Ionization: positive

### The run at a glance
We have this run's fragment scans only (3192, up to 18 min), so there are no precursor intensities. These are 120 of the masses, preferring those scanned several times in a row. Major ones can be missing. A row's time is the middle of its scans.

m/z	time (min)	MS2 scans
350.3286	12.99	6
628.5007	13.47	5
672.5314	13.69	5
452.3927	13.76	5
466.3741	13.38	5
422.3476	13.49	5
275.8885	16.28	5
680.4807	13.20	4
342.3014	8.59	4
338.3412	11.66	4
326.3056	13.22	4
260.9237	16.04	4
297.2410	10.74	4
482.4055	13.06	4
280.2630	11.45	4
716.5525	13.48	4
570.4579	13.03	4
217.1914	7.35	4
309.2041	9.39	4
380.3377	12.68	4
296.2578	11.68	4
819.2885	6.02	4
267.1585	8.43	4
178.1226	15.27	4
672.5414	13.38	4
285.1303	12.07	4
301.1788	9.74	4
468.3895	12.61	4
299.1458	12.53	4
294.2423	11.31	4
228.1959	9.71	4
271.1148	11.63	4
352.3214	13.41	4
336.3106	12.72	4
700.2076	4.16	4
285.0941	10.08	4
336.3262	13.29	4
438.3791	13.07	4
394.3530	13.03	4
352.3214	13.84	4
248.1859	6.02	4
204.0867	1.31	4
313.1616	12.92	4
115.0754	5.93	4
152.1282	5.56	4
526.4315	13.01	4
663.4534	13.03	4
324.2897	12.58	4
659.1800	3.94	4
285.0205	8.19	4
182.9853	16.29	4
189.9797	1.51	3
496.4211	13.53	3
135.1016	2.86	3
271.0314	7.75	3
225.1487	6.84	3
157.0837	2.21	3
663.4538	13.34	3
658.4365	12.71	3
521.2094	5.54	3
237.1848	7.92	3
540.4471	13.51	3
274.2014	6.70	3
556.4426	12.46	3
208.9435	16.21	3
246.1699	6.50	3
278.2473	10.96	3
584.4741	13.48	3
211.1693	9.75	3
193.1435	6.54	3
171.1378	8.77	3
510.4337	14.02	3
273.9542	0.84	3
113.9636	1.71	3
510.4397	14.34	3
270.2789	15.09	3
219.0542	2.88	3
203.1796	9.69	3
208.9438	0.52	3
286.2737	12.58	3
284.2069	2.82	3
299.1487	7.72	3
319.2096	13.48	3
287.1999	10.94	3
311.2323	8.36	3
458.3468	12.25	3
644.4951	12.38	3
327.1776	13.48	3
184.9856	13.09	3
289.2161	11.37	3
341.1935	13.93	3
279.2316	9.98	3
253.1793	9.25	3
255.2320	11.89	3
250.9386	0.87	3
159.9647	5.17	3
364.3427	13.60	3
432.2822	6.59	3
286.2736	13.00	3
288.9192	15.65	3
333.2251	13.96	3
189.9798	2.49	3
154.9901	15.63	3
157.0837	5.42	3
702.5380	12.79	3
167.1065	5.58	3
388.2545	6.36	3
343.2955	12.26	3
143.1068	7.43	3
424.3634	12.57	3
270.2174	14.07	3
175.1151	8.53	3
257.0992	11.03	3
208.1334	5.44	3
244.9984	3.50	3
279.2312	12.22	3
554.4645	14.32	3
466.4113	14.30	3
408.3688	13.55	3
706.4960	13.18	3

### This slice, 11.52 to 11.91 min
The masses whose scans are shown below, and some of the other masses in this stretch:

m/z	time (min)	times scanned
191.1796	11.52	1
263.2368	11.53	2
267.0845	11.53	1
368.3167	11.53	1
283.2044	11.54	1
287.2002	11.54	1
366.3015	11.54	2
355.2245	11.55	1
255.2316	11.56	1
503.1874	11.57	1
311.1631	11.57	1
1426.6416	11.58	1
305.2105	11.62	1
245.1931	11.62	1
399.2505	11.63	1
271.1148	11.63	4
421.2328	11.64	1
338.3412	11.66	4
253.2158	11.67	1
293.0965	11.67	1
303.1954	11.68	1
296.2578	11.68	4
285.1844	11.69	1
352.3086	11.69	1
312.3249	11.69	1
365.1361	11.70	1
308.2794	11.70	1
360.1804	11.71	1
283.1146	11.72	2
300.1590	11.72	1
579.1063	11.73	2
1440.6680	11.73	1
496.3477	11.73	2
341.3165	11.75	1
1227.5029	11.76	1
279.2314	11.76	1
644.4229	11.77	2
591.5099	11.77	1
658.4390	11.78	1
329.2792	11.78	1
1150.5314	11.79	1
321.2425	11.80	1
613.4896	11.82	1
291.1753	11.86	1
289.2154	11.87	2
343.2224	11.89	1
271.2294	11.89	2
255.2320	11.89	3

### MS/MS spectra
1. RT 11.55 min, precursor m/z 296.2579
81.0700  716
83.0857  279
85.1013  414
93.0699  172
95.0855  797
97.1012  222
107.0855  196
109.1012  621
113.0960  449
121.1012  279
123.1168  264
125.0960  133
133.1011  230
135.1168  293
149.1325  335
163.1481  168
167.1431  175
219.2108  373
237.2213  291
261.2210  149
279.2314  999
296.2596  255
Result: The ion is C18H34NO2+. Estimated probability 1.00.

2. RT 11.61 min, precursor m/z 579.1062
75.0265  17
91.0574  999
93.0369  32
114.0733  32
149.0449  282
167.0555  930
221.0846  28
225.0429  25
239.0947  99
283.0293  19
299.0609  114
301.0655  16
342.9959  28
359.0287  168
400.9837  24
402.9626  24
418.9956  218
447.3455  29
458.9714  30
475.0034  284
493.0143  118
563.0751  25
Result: Likely siloxane background ion. Estimated probability 0.95.

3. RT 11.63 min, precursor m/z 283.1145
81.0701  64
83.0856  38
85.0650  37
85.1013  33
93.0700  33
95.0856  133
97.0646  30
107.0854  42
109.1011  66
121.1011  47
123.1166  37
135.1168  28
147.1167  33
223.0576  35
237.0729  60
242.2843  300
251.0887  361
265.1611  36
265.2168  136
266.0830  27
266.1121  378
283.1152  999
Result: Losses from the precursor: CH4O to 251.0887, C2H6O to 237.0729. Fragments with one fitting formula: 121.1011 C9H13+, 109.1011 C8H13+, 107.0854 C8H11+, 95.0856 C7H11+, 81.0701 C6H9+. No formula scored well. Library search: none.

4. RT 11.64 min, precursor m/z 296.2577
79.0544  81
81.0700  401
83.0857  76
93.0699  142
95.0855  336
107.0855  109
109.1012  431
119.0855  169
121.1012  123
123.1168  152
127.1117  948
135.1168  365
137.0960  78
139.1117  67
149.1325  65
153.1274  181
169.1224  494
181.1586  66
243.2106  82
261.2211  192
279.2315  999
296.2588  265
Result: The ion is C18H34NO2+. Estimated probability 0.98.

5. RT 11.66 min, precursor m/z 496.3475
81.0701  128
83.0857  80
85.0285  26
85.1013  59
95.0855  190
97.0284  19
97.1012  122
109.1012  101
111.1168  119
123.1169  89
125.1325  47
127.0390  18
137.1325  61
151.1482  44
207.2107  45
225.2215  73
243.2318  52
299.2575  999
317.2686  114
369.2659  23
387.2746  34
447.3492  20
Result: Likely the lipid MGMG 15:0 (C24H46O9, [M+NH4]+). Estimated probability 0.81.

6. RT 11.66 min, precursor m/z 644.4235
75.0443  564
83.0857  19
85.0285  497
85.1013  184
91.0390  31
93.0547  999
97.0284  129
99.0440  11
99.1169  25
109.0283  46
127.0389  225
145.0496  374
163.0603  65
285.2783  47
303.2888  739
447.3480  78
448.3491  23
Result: Likely formula C30H58O13 ([M+NH4]+, ion C30H62NO13+). Estimated probability 0.99. Likely class: Glycerolipids.
Candidates for C30H58O13 [M+NH4]+, with the chance of each: CCCCCCCCCCCCCCCOCC(O)COC1OC(CO)C(O)C(OC2OC(CO)C(O)C(O)C2O)C1O: 0.13 | GGL 2, CCC(C)CCCCCCCCCCCOCC(O)COC1OC(CO)C(O)C(OC2OC(CO)C(O)C(O)C2O)C1O: 0.11 | other: 0.76

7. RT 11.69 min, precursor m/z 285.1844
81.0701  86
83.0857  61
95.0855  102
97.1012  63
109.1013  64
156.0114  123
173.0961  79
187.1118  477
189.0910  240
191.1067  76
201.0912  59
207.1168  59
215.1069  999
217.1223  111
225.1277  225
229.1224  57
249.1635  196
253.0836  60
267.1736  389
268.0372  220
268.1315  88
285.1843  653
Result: The ion is C19H25O2+. Estimated probability 1.00.

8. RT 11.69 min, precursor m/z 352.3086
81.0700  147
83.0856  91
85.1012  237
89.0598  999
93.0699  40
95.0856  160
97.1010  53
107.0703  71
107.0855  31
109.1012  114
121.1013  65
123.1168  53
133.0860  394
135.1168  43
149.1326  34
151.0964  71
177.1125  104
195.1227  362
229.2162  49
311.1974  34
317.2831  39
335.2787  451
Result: Likely formula C18H38O5 ([M+NH4]+, ion C18H42NO5+). Estimated probability 0.96. Likely class: Organooxygen compounds.
Candidates for C18H38O5 [M+NH4]+, with the chance of each: 2-[2-[2-(2-decoxyethoxy)ethoxy]ethoxy]ethanol, CCCCCCCCCCOCCOCCOCCOCCO: 0.37 | 2-[2-[2-[2-(8-methylnonoxy)ethoxy]ethoxy]ethoxy]ethanol, CC(C)CCCCCCCOCCOCCOCCOCCO: 0.05 | other: 0.58

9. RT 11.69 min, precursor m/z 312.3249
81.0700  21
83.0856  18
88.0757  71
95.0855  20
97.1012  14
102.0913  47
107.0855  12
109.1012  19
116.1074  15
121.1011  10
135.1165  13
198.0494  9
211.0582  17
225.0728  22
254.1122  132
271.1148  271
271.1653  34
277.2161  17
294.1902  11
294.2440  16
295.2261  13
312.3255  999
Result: Fragments with one fitting formula: 109.1012 C8H13+, 95.0855 C7H11+, 88.0757 C4H10NO+, 83.0856 C6H11+, 81.0700 C6H9+. No formula scored well. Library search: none.

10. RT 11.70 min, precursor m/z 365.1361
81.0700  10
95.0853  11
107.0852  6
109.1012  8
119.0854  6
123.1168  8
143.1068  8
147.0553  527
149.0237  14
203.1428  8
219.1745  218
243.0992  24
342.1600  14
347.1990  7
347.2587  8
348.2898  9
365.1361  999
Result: The ion is C20H22NaO5+. Another ion of the same compound would help confirm this.

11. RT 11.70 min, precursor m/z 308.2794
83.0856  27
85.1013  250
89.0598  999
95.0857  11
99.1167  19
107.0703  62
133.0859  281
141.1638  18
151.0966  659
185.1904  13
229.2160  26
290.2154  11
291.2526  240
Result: Losses from the precursor: NH3 to 291.2526. Tentatively 2-[2-(2-decoxyethoxy)ethoxy]ethanol, CCCCCCCCCCOCCOCCOCCO or a related isomer (C16H34O4, [M+NH4]+). Estimated probability 0.56.

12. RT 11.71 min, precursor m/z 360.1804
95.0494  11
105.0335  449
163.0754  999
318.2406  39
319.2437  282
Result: The ion is C20H26NO5+. Estimated probability 0.99.

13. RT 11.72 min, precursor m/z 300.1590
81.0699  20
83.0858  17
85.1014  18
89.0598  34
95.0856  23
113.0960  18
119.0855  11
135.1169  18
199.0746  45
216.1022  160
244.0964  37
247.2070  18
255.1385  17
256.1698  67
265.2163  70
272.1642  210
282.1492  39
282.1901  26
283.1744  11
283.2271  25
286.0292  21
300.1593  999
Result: Losses from the precursor: H2O to 282.1492, CO to 272.1642, CO2 to 256.1698, C4H8 to 244.0964. Fragments with one fitting formula: 135.1169 C10H15+, 95.0856 C7H11+, 89.0598 C4H9O2+, 85.1014 C6H13+, 81.0699 C6H9+. Commonly read as 89.0598 (polyethylene glycol unit), though other structures fit. No formula scored well. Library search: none.

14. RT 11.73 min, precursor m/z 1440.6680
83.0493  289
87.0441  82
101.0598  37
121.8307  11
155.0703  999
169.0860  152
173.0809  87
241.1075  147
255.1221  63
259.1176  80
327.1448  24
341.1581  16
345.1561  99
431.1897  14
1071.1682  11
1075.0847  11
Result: Fragments with one fitting formula: 87.0441 C4H7O2+, 83.0493 C5H7O+. No formula scored well. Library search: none.

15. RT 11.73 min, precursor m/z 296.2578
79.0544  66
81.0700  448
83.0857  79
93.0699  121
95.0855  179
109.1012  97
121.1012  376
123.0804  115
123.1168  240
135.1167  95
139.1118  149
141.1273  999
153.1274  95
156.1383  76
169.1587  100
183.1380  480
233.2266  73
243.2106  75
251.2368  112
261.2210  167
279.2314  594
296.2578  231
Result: The ion is C18H34NO2+. Estimated probability 1.00.

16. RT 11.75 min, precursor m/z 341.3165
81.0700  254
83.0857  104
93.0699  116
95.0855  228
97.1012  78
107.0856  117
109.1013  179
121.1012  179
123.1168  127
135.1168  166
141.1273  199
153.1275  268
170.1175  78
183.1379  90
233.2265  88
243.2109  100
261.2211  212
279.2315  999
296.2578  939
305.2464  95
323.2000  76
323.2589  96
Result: Losses from the precursor: C2H7N to 296.2578. Best ion formula, uncertain: C20H41N2O2+. Another ion of the same compound would help confirm this. Estimated probability 0.64.

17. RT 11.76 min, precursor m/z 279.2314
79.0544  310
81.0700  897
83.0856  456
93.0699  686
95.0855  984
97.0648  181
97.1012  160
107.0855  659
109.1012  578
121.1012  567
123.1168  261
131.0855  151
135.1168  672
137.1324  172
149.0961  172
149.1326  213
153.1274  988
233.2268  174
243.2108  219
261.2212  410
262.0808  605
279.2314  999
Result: The ion is C18H31O2+. Estimated probability 1.00. Likely class: Fatty Acyls.

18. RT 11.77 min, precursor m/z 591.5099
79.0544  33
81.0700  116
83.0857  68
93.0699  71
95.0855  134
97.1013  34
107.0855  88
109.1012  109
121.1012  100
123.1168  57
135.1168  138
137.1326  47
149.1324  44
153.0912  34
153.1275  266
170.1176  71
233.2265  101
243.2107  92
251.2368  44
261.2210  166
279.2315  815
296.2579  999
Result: Best ion formula, uncertain: C36H67N2O4+. Estimated probability 0.84.

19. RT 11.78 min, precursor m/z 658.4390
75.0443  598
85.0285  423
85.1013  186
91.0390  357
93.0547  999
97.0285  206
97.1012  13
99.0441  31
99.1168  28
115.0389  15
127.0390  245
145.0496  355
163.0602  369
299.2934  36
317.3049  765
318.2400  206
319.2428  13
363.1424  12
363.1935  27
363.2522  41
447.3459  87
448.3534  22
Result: Best ion formula, uncertain: C31H64NO13+.

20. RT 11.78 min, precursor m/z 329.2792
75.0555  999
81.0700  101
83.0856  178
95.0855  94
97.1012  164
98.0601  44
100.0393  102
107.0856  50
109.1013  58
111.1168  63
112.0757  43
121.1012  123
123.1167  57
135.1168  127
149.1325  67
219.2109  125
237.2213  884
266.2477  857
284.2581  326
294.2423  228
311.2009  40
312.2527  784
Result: Likely formula C18H36N2O3 ([M+H]+, ion C18H37N2O3+). Estimated probability 0.84.

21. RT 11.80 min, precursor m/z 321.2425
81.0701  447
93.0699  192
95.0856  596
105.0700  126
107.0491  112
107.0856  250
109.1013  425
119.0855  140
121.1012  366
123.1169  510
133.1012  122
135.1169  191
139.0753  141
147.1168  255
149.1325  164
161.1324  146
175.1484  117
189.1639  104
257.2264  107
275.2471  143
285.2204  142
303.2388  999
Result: Losses from the precursor: 2 H2O to 285.2204, CH2O2 + H2O to 257.2264. Likely formula C20H32O3 ([M+H]+, ion C20H33O3+). Estimated probability 0.84.

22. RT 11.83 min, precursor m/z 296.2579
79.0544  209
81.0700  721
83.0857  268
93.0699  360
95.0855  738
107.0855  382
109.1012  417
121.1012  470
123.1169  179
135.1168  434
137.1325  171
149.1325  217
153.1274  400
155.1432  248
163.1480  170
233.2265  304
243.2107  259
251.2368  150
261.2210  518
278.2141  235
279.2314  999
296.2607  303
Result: The ion is C18H34NO2+. Estimated probability 1.00.

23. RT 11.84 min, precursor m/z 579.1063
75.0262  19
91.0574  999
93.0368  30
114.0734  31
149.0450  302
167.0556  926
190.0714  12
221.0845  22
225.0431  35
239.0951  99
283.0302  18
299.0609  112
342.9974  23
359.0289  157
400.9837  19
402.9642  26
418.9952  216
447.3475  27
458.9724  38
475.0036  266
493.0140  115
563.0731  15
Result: Likely siloxane background ion. Estimated probability 0.95.

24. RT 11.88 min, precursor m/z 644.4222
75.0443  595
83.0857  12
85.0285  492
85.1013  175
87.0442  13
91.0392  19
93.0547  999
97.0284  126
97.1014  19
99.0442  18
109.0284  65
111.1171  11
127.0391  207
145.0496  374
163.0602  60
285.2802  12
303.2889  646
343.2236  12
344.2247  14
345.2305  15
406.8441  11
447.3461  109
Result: Likely formula C30H58O13 ([M+NH4]+, ion C30H62NO13+). Estimated probability 0.99. Likely class: Glycerolipids.
Candidates for C30H58O13 [M+NH4]+, with the chance of each: CCCCCCCCCCCCCCCOCC(O)COC1OC(CO)C(O)C(OC2OC(CO)C(O)C(O)C2O)C1O: 0.13 | GGL 2, CCC(C)CCCCCCCCCCCOCC(O)COC1OC(CO)C(O)C(OC2OC(CO)C(O)C(O)C2O)C1O: 0.11 | other: 0.76

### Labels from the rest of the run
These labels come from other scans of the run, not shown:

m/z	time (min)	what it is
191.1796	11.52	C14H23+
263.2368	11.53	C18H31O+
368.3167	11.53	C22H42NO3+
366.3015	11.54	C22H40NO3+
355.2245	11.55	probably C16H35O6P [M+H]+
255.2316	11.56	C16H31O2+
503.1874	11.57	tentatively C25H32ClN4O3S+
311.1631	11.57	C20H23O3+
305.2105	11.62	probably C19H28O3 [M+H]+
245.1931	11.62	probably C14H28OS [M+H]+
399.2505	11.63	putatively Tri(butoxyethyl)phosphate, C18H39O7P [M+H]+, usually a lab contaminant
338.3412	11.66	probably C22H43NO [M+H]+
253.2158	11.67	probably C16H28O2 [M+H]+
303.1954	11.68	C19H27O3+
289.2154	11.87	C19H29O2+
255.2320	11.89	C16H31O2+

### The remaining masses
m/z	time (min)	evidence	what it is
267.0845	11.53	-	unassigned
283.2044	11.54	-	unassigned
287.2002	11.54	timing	probably [M+H-H2O]+ of the molecule that gives 305.2105 (C19H28O3)
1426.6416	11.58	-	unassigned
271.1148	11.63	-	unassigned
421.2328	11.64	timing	probably [M+Na]+ of the molecule that gives 399.2505 (putatively Tri(butoxyethyl)phosphate), usually a lab contaminant
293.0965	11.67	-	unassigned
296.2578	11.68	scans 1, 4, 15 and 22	C18H34NO2+
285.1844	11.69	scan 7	C19H25O2+
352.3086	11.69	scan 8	probably C18H38O5 [M+NH4]+
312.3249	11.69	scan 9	unassigned
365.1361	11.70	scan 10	probably C20H22NaO5+
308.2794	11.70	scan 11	tentatively 2-[2-(2-decoxyethoxy)ethoxy]ethanol or an isomer, C16H34O4 [M+NH4]+, usually a lab contaminant
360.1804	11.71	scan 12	C20H26NO5+
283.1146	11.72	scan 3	unassigned
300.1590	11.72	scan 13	unassigned
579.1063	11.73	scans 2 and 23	probably a siloxane background ion
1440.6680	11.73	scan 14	unassigned
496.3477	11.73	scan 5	likely MGMG 15:0, C24H46O9 [M+NH4]+
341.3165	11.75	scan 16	tentatively C20H41N2O2+
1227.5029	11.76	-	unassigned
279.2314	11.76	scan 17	C18H31O2+
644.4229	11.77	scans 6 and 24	probably C30H58O13 [M+NH4]+
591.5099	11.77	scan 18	tentatively C36H67N2O4+
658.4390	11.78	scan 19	tentatively C31H64NO13+
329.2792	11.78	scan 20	probably C18H36N2O3 [M+H]+
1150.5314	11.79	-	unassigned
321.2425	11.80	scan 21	probably C20H32O3 [M+H]+
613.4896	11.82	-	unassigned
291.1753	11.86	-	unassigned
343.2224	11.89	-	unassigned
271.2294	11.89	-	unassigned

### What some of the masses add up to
- At 11.62 min, 2 masses probably come from one molecule, C19H28O3: 305.2105 [M+H]+ and 287.2002 [M+H-H2O]+.
- At 11.63 min, 2 masses probably come from one molecule, putatively Tri(butoxyethyl)phosphate (C18H39O7P), usually a lab contaminant: 399.2505 [M+H]+ and 421.2328 [M+Na]+.